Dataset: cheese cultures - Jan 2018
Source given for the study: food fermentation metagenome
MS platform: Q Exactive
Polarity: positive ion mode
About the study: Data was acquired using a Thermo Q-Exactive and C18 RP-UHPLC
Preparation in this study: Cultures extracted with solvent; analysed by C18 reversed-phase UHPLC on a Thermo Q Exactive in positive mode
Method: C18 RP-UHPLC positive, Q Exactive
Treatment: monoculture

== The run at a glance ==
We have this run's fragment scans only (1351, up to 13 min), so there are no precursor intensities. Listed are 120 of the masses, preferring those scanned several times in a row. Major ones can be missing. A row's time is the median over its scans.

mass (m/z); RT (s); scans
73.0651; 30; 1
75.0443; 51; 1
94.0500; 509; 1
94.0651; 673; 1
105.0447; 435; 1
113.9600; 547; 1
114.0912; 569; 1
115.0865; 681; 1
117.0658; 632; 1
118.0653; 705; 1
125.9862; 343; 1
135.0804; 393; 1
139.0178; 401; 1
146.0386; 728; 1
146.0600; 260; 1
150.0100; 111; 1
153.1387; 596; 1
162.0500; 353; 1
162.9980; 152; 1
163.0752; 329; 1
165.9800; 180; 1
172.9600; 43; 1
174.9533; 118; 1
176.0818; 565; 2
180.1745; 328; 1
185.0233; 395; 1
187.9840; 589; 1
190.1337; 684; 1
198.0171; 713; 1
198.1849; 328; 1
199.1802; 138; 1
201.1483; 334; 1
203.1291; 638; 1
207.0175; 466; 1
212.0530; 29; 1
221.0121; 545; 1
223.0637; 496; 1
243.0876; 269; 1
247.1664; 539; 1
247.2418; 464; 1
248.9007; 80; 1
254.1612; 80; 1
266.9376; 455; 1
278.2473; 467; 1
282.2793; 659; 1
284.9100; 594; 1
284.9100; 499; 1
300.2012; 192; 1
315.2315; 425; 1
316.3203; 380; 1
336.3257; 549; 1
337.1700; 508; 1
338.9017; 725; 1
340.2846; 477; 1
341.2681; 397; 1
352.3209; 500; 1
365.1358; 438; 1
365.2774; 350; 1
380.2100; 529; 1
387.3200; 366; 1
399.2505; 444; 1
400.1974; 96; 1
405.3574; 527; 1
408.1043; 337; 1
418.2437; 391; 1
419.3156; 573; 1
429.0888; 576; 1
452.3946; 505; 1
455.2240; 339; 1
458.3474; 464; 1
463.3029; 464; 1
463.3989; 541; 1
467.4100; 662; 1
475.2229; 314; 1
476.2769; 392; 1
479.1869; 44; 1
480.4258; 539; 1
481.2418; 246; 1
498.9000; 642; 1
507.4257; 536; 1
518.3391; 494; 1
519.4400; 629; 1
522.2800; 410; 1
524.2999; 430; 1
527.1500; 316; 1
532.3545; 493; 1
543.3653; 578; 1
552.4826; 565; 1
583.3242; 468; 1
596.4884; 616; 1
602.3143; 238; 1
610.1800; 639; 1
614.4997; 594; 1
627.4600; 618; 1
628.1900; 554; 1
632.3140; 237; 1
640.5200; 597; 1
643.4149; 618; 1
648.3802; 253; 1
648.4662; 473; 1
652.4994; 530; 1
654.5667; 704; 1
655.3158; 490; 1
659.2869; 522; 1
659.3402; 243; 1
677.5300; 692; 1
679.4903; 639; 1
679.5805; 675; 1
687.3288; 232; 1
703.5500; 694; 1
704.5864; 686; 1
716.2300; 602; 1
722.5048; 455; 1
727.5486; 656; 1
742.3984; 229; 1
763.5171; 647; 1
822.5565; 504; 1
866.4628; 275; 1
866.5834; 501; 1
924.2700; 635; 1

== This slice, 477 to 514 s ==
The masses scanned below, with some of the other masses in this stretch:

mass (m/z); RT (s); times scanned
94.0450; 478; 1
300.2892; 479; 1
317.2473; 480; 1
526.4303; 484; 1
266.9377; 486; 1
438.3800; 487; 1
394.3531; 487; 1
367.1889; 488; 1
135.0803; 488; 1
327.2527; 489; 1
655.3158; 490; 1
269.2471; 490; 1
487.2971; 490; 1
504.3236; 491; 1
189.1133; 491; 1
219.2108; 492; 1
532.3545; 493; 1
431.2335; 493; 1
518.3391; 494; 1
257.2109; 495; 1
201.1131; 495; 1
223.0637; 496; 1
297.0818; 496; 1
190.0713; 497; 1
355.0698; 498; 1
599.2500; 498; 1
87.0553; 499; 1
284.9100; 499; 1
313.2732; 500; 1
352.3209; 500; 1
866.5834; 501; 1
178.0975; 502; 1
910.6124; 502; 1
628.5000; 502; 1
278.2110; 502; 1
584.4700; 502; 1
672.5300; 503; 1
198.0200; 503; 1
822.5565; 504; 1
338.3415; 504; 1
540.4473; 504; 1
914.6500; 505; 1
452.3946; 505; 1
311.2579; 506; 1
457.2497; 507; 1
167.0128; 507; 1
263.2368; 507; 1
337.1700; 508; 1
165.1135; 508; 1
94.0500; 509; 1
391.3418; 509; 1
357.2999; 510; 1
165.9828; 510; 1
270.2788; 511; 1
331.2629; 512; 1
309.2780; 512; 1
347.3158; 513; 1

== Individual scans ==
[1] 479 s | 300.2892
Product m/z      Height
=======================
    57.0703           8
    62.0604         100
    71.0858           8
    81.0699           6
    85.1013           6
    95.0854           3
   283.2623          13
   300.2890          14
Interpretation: Neutral formula C18H37NO2 ([M+H]+); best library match Palmitoylethanolamide, SMILES CCCCCCCCCCCCCCCC(=O)NCCO. In shorthand, NAE 16:0. The spectrum does not place double bonds or branches. Class: Organic acids and derivatives / Carboximidic acids and derivatives.
Peak assignments:
  300.2890 = precursor
  283.2623 = C18H35O2+
  95.0854 = C7H11+
  85.1013 = C6H13+
  81.0699 = C6H9+
  71.0858 = C5H11+
  62.0604 = C2H8NO+
  57.0703 = C4H9+

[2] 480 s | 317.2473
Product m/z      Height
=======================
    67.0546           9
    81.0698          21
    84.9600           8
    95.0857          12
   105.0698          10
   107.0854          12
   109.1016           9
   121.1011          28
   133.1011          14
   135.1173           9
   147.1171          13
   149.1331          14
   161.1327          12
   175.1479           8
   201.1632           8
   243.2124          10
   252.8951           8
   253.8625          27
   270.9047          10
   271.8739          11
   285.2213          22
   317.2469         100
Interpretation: The ion is C21H33O2+. Confidence 0.99.
Peak assignments:
  317.2469 = precursor
  285.2213 = C20H29O+
  201.1632 = C15H21+
  175.1479 = C13H19+
  161.1327 = C12H17+
  149.1331 = C11H17+
  147.1171 = C11H15+
  135.1173 = C10H15+
  133.1011 = C10H13+
  121.1011 = C9H13+
  109.1016 = C8H13+
  107.0854 = C8H11+
  105.0698 = C8H9+
  95.0857 = C7H11+
  81.0698 = C6H9+
  67.0546 = C5H7+

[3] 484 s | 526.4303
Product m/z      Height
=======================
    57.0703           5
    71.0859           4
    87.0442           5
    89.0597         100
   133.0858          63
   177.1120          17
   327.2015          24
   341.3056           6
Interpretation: Likely formula C27H56O8 ([M+NH4]+, ion C27H60NO8+). Confidence 0.98. Class: Organooxygen compounds.
Peak assignments:
  327.2015 = C14H31O8+
  87.0442 = C4H7O2+
  71.0859 = C5H11+
  57.0703 = C4H9+
Candidates for C27H56O8 [M+NH4]+, with the chance of each:
  CCCCCCCCCCCCCOCCOCCOCCOCCOCCOCCOCCO, p=0.19
  CCCCCCCCCCCC(C)OCCOCCOCCOCCOCCOCCOCCO (in silico), p=0.10
  other, p=0.71

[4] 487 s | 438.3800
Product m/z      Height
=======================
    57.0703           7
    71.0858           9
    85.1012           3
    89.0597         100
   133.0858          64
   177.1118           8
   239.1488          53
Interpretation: Likely formula C23H48O6 ([M+NH4]+, ion C23H52NO6+). Confidence 0.90. Class: Organooxygen compounds.
Peak assignments:
  239.1488 = C10H23O6+
  71.0858 = C5H11+
  57.0703 = C4H9+
Candidates for C23H48O6 [M+NH4]+, with the chance of each:
  2-[2-[2-[2-(2-tridecoxyethoxy)ethoxy]ethoxy]ethoxy]ethanol, CCCCCCCCCCCCCOCCOCCOCCOCCOCCO, p=0.13
  CCCCCCCCCCCC(C)OCCOCCOCCOCCOCCO (in silico), p=0.08
  CCCCCCCC(CCCCC)OCCOCCOCCOCCOCCO, p=0.03
  other, p=0.76

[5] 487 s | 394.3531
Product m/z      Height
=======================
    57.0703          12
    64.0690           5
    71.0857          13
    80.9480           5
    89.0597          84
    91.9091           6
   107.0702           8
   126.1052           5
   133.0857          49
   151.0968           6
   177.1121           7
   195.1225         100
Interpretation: Likely formula C21H44O5 ([M+NH4]+, ion C21H48NO5+). Confidence 0.96. Class: Organooxygen compounds.
Peak assignments:
  195.1225 = C8H19O5+
  151.0968 = C6H15O4+
  107.0702 = C4H11O3+
  71.0857 = C5H11+
  57.0703 = C4H9+

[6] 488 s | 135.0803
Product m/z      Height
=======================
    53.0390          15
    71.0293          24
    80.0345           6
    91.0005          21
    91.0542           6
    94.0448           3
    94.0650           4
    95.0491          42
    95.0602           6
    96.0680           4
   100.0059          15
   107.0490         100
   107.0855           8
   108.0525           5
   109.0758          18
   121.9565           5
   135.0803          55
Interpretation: The ion is C9H11O+. Confidence 0.99.
Peak assignments:
  135.0803 = precursor
  107.0855 = C8H11+
  107.0490 = C7H7O+
  95.0491 = C6H7O+
  91.0542 = C7H7+
  53.0390 = C4H5+
Candidates, with the chance of each:
  Chavicol, C=CCc1ccc(O)cc1 as [M+H]+, p=0.06
  1-phenoxypropan-2-ol, CC(O)COc1ccccc1 as [M+H-H2O]+, p=0.04
  other, p=0.90

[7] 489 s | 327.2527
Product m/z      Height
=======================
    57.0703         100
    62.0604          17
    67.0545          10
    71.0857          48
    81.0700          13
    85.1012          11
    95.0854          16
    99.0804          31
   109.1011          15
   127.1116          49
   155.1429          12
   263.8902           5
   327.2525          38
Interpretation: The ion is C19H35O4+. Confidence 0.97.
Peak assignments:
  327.2525 = precursor
  155.1429 = C10H19O+
  127.1116 = C8H15O+
  109.1011 = C8H13+
  99.0804 = C6H11O+
  95.0854 = C7H11+
  85.1012 = C6H13+
  81.0700 = C6H9+
  71.0857 = C5H11+
  67.0545 = C5H7+
  57.0703 = C4H9+

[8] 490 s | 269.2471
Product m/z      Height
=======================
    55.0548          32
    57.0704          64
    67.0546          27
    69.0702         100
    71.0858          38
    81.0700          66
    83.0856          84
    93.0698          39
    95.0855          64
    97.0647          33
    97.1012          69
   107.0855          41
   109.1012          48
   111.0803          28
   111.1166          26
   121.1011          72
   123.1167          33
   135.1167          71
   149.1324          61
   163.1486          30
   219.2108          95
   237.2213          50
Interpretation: The ion is C17H33O2+. Confidence 1.00. Class: Fatty Acyls.
Peak assignments:
  237.2213 = C16H29O+
  219.2108 = C16H27+
  135.1167 = C10H15+
  123.1167 = C9H15+
  121.1011 = C9H13+
  111.1166 = C8H15+
  111.0803 = C7H11O+
  109.1012 = C8H13+
  107.0855 = C8H11+
  97.1012 = C7H13+
  97.0647 = C6H9O+
  95.0855 = C7H11+
  93.0698 = C7H9+
  83.0856 = C6H11+
  81.0700 = C6H9+
  71.0858 = C5H11+
  69.0702 = C5H9+
  67.0546 = C5H7+
  57.0704 = C4H9+
  55.0548 = C4H7+
Candidates for C17H34O3 [M+H-H2O]+, with the chance of each:
  methyl 7-hydroxyhexadecanoate, CCCCCCCCCC(O)CCCCCC(=O)OC, p=0.07
  methyl 10-hydroxyhexadecanoate, CCCCCCC(O)CCCCCCCCC(=O)OC, p=0.07
  methyl 8-hydroxyhexadecanoate, CCCCCCCCC(O)CCCCCCC(=O)OC, p=0.06
  methyl 6-hydroxyhexadecanoate, CCCCCCCCCCC(O)CCCCC(=O)OC, p=0.05
  methyl 9-hydroxyhexadecanoate, CCCCCCCC(O)CCCCCCCC(=O)OC, p=0.03
  other, p=0.72

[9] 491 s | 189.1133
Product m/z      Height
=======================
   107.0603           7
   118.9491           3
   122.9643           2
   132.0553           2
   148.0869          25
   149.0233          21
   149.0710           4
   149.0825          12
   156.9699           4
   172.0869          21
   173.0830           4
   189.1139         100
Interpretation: The ion is C10H13N4+. Confidence 0.99.
Peak assignments:
  189.1139 = precursor
  173.0830 = C9H9N4+
  172.0869 = C10H10N3+
  149.0825 = C7H9N4+
  148.0869 = C8H10N3+
  132.0553 = C7H6N3+
  107.0603 = C6H7N2+

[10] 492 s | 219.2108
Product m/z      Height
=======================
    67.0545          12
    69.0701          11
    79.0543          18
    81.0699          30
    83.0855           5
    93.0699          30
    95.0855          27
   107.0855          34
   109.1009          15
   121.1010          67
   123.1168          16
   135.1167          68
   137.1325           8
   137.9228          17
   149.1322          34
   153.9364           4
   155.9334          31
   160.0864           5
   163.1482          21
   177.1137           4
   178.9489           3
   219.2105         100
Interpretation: The ion is C16H27+. Confidence 1.00.
Peak assignments:
  219.2105 = precursor
  163.1482 = C12H19+
  149.1322 = C11H17+
  137.1325 = C10H17+
  135.1167 = C10H15+
  123.1168 = C9H15+
  121.1010 = C9H13+
  109.1009 = C8H13+
  107.0855 = C8H11+
  95.0855 = C7H11+
  93.0699 = C7H9+
  83.0855 = C6H11+
  81.0699 = C6H9+
  79.0543 = C6H7+
  69.0701 = C5H9+
  67.0545 = C5H7+

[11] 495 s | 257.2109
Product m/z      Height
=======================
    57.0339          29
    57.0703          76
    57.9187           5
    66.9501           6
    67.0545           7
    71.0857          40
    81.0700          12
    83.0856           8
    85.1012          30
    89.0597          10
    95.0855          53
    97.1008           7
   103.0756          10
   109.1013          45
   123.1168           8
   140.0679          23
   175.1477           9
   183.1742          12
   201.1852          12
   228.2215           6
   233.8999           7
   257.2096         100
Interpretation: C15H30O4, seen as [M+H-H2O]+: MG 12:0. The spectrum gives chain length, not branching or attachment site. Compound class: monoacylglycerol.
Peak assignments:
  257.2096 = precursor
  201.1852 = C12H25O2+
  183.1742 = C12H23O+
  123.1168 = C9H15+
  109.1013 = C8H13+
  103.0756 = C5H11O2+
  97.1008 = C7H13+
  95.0855 = C7H11+
  85.1012 = C6H13+
  83.0856 = C6H11+
  81.0700 = C6H9+
  71.0857 = C5H11+
  67.0545 = C5H7+
  57.0703 = C4H9+
  57.0339 = C3H5O+

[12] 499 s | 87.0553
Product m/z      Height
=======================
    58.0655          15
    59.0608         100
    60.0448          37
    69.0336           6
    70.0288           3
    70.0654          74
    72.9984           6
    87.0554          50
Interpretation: Likely formula C3H6N2O ([M+H]+, ion C3H7N2O+). Confidence 0.95. Class: Carboxylic acids and derivatives.
Peak assignments:
  87.0554 = precursor
  60.0448 = C2H6NO+
  59.0608 = C2H7N2+
Candidates for C3H6N2O [M+H]+, with the chance of each:
  N-methanimidoyl-N-methylformamide, CN(C=N)C=O, p=0.31
  3-aminoazetidin-2-one, NC1CNC1=O, p=0.07
  N-(methyliminomethyl)formamide, CN=CNC=O, p=0.05
  other, p=0.57

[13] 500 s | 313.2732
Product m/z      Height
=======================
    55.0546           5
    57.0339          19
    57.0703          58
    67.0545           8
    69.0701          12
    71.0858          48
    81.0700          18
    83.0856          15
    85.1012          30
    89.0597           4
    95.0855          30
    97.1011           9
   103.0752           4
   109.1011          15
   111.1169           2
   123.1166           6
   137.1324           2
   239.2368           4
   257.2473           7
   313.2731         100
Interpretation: The ion is C19H37O3+. Confidence 1.00. Class: Glycerolipids.
Peak assignments:
  313.2731 = precursor
  257.2473 = C16H33O2+
  239.2368 = C16H31O+
  123.1166 = C9H15+
  109.1011 = C8H13+
  103.0752 = C5H11O2+
  97.1011 = C7H13+
  95.0855 = C7H11+
  85.1012 = C6H13+
  83.0856 = C6H11+
  81.0700 = C6H9+
  71.0858 = C5H11+
  69.0701 = C5H9+
  67.0545 = C5H7+
  57.0703 = C4H9+
  57.0339 = C3H5O+
  55.0546 = C4H7+

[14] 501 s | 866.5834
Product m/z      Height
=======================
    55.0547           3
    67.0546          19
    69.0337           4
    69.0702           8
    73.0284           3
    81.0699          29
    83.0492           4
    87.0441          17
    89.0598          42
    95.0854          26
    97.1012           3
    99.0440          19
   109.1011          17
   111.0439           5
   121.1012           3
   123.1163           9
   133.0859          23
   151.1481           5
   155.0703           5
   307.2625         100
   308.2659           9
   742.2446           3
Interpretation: Best ion formula, uncertain: C44H84NO15+. Confidence 0.60.
Peak assignments:
  307.2625 = C20H35O2+
  155.0703 = C8H11O3+
  151.1481 = C11H19+
  133.0859 = C6H13O3+
  123.1163 = C9H15+
  111.0439 = C6H7O2+
  109.1011 = C8H13+
  99.0440 = C5H7O2+
  95.0854 = C7H11+
  89.0598 = C4H9O2+
  87.0441 = C4H7O2+
  81.0699 = C6H9+
  69.0702 = C5H9+
  67.0546 = C5H7+

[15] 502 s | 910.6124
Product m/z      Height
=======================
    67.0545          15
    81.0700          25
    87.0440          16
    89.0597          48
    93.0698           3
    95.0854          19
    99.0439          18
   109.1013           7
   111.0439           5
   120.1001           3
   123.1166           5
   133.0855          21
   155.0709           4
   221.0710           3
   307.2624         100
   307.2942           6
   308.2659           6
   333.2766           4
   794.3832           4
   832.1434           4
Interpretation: Best ion formula, uncertain: C46H88NO16+. Confidence 0.59.
Peak assignments:
  307.2624 = C20H35O2+
  133.0855 = C6H13O3+
  123.1166 = C9H15+
  111.0439 = C6H7O2+
  109.1013 = C8H13+
  99.0439 = C5H7O2+
  95.0854 = C7H11+
  89.0597 = C4H9O2+
  87.0440 = C4H7O2+
  81.0700 = C6H9+
  67.0545 = C5H7+

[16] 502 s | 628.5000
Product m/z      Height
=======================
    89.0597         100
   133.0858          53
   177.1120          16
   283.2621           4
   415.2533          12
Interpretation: [M+NH4]+ of C32H66O10; a weak lead is CCCCCCCCCCCCCCOCCOCCOCCOCCOCCOCCOCCOCCOCCO or something close to it. Confidence 0.66. Class: Organooxygen compounds.
Peak assignments:
  415.2533 = C18H39O10+
  177.1120 = C8H17O4+
  133.0858 = C6H13O3+
  89.0597 = C4H9O2+

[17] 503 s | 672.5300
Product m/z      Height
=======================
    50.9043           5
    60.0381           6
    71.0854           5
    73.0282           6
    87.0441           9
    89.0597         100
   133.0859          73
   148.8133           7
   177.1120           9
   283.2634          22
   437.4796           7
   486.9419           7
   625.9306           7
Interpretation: [M+NH4]+ of C34H70O11; a weak lead is CCCCCCCCCCCCCCOCCOCCOCCOCCOCCOCCOCCOCCOCCOCCO or something close to it. Confidence 0.65. Class: Organooxygen compounds.
Peak assignments:
  283.2634 = C18H35O2+
  177.1120 = C8H17O4+
  133.0859 = C6H13O3+
  89.0597 = C4H9O2+
  87.0441 = C4H7O2+
  73.0282 = C3H5O2+
  71.0854 = C5H11+

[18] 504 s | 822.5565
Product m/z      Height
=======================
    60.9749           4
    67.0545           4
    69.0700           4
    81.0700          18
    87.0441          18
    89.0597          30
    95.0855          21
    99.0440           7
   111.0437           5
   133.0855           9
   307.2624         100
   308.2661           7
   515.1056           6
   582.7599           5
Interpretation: Likely formula C42H76O14 ([M+NH4]+, ion C42H80NO14+). Confidence 0.74.
Peak assignments:
  307.2624 = C20H35O2+
  133.0855 = C6H13O3+
  111.0437 = C6H7O2+
  99.0440 = C5H7O2+
  95.0855 = C7H11+
  89.0597 = C4H9O2+
  87.0441 = C4H7O2+
  81.0700 = C6H9+
  69.0700 = C5H9+
  67.0545 = C5H7+

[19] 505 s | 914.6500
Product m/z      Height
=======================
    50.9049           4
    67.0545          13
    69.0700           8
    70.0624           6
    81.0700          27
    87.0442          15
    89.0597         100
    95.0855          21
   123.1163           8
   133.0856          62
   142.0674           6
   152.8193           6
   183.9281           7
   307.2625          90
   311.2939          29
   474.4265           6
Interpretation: Small ions: 123.1163 C9H15+, 95.0855 C7H11+, 89.0597 C4H9O2+, 87.0442 C4H7O2+, 81.0700 C6H9+, 69.0700 C5H9+, 67.0545 C5H7+. Commonly read as 89.0597 (polyethylene glycol unit), though other structures fit.

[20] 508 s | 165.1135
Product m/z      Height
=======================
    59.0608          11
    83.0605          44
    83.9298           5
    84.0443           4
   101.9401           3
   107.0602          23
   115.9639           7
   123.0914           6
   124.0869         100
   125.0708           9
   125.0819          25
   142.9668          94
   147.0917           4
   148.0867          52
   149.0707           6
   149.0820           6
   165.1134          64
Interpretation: The ion is C8H13N4+. Confidence 1.00.
Peak assignments:
  165.1134 = precursor
  149.0820 = C7H9N4+
  148.0867 = C8H10N3+
  125.0819 = C5H9N4+
  124.0869 = C6H10N3+
  123.0914 = C7H11N2+
  107.0602 = C6H7N2+
  83.0605 = C4H7N2+
  59.0608 = C2H7N2+

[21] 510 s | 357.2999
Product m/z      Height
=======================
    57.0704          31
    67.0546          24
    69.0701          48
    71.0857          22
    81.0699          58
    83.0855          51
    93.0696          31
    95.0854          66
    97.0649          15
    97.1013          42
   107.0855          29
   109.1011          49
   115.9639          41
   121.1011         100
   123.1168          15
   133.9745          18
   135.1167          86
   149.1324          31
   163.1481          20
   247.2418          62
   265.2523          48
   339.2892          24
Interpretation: Lipid MG 18:1 (C21H40O4, [M+H]+); chains and positions are not fixed. Confidence 0.97.
Peak assignments:
  339.2892 = C21H39O3+
  265.2523 = C18H33O+
  247.2418 = C18H31+
  163.1481 = C12H19+
  149.1324 = C11H17+
  135.1167 = C10H15+
  123.1168 = C9H15+
  121.1011 = C9H13+
  109.1011 = C8H13+
  107.0855 = C8H11+
  97.1013 = C7H13+
  97.0649 = C6H9O+
  95.0854 = C7H11+
  93.0696 = C7H9+
  83.0855 = C6H11+
  81.0699 = C6H9+
  71.0857 = C5H11+
  69.0701 = C5H9+
  67.0546 = C5H7+
  57.0704 = C4H9+

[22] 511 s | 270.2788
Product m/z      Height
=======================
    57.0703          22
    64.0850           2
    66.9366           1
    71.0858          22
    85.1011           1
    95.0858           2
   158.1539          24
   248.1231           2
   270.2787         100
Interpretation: Likely formula C17H35NO ([M+H]+, ion C17H36NO+). Confidence 0.97.
Peak assignments:
  270.2787 = precursor
  158.1539 = C9H20NO+
  95.0858 = C7H11+
  85.1011 = C6H13+
  71.0858 = C5H11+
  57.0703 = C4H9+
Candidates for C17H35NO [M+H]+, with the chance of each:
  N,N-bis(2-ethylhexyl)formamide, CCCCC(CC)CN(C=O)CC(CC)CCCC, p=0.28
  N,N-dioctylformamide, CCCCCCCCN(C=O)CCCCCCCC, p=0.06
  N-octylnonanamide, CCCCCCCCNC(=O)CCCCCCCC, p=0.04
  other, p=0.62

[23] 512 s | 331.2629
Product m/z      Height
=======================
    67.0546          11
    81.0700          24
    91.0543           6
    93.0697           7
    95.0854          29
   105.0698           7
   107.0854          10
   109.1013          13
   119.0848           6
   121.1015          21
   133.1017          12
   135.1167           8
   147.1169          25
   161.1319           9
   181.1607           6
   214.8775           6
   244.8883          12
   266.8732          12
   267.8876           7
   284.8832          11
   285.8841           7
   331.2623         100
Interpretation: The ion is C22H35O2+. Confidence 0.99.
Peak assignments:
  331.2623 = precursor
  161.1319 = C12H17+
  147.1169 = C11H15+
  135.1167 = C10H15+
  133.1017 = C10H13+
  121.1015 = C9H13+
  119.0848 = C9H11+
  109.1013 = C8H13+
  107.0854 = C8H11+
  105.0698 = C8H9+
  95.0854 = C7H11+
  93.0697 = C7H9+
  91.0543 = C7H7+
  81.0700 = C6H9+
  67.0546 = C5H7+
Candidates for C22H34O2 [M+H]+, with the chance of each:
  10-[5]-ladderane-decanoic acid, O=C(O)CCCCCCCCCC1CC2C1C1C3C4CCC4C3C21, p=0.07
  other, p=0.93

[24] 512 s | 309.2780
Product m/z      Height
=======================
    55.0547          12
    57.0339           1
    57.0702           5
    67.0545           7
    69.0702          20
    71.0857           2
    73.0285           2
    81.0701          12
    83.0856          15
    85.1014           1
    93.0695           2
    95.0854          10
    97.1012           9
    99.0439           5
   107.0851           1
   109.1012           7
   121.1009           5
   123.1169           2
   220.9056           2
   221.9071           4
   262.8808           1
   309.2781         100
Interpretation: The ion is C20H37O2+. Confidence 1.00.
Peak assignments:
  309.2781 = precursor
  123.1169 = C9H15+
  121.1009 = C9H13+
  109.1012 = C8H13+
  107.0851 = C8H11+
  99.0439 = C5H7O2+
  97.1012 = C7H13+
  95.0854 = C7H11+
  93.0695 = C7H9+
  85.1014 = C6H13+
  83.0856 = C6H11+
  81.0701 = C6H9+
  73.0285 = C3H5O2+
  71.0857 = C5H11+
  69.0702 = C5H9+
  67.0545 = C5H7+
  57.0702 = C4H9+
  57.0339 = C3H5O+
  55.0547 = C4H7+

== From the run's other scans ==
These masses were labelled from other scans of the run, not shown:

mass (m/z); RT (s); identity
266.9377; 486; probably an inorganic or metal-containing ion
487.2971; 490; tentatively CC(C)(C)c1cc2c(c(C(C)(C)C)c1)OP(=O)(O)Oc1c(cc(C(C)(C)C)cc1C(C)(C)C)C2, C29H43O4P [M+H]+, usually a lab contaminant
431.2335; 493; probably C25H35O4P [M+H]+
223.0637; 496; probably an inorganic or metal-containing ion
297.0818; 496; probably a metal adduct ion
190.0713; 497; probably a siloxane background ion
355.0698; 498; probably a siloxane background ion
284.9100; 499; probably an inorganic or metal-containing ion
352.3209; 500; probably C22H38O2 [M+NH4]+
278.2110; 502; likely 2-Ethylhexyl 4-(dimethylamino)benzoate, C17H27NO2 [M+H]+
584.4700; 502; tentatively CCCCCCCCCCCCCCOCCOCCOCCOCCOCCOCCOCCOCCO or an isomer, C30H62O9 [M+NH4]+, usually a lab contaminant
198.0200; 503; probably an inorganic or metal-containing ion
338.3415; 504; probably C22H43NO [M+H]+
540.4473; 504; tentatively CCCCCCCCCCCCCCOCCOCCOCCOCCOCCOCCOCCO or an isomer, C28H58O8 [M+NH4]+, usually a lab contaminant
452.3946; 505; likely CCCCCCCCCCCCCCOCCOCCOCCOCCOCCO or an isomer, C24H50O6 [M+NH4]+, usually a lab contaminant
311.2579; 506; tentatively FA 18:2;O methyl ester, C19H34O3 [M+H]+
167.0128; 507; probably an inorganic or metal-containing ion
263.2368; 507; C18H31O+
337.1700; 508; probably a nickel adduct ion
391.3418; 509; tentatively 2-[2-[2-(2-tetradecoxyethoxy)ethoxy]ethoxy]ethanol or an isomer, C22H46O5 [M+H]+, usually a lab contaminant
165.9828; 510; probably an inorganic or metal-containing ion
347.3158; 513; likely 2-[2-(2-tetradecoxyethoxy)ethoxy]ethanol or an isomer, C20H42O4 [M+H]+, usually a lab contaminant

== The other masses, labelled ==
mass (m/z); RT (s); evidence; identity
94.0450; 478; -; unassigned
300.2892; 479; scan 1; putatively Palmitoylethanolamide or an isomer, C18H37NO2 [M+H]+
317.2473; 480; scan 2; C21H33O2+
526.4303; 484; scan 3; probably C27H56O8 [M+NH4]+
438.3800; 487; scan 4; probably C23H48O6 [M+NH4]+
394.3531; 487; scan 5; probably C21H44O5 [M+NH4]+
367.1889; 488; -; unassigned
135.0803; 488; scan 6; C9H11O+
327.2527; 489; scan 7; C19H35O4+
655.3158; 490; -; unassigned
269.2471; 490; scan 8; C17H33O2+
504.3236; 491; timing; probably [M+NH4]+ of the molecule that gives 487.2971 (C29H43O4P), usually a lab contaminant
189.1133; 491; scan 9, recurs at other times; C10H13N4+ (perhaps background, or a peak's tail)
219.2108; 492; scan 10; C16H27+
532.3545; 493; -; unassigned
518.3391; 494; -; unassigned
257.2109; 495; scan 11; putatively MG 12:0, C15H30O4 [M+H-H2O]+
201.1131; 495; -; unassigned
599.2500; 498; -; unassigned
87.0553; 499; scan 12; probably C3H6N2O [M+H]+
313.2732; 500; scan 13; C19H37O3+
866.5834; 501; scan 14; tentatively C44H84NO15+
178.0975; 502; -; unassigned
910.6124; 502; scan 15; tentatively C46H88NO16+
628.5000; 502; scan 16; tentatively CCCCCCCCCCCCCCOCCOCCOCCOCCOCCOCCOCCOCCOCCO or an isomer, C32H66O10 [M+NH4]+, usually a lab contaminant
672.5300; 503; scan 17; tentatively CCCCCCCCCCCCCCOCCOCCOCCOCCOCCOCCOCCOCCOCCOCCO or an isomer, C34H70O11 [M+NH4]+, usually a lab contaminant
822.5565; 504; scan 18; probably C42H76O14 [M+NH4]+
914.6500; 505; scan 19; unassigned
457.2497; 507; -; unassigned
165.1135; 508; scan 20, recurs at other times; C8H13N4+ (perhaps background, or a peak's tail)
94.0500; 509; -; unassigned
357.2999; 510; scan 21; MG 18:1, C21H40O4 [M+H]+
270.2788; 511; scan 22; probably C17H35NO [M+H]+
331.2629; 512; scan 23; C22H35O2+
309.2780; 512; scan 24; C20H37O2+

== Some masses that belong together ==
- At 490 s, 2 masses probably come from one molecule, tentatively CC(C)(C)c1cc2c(c(C(C)(C)C)c1)OP(=O)(O)Oc1c(cc(C(C)(C)C)cc1C(C)(C)C)C2 (C29H43O4P), usually a lab contaminant: 487.2971 [M+H]+ and 504.3236 [M+NH4]+.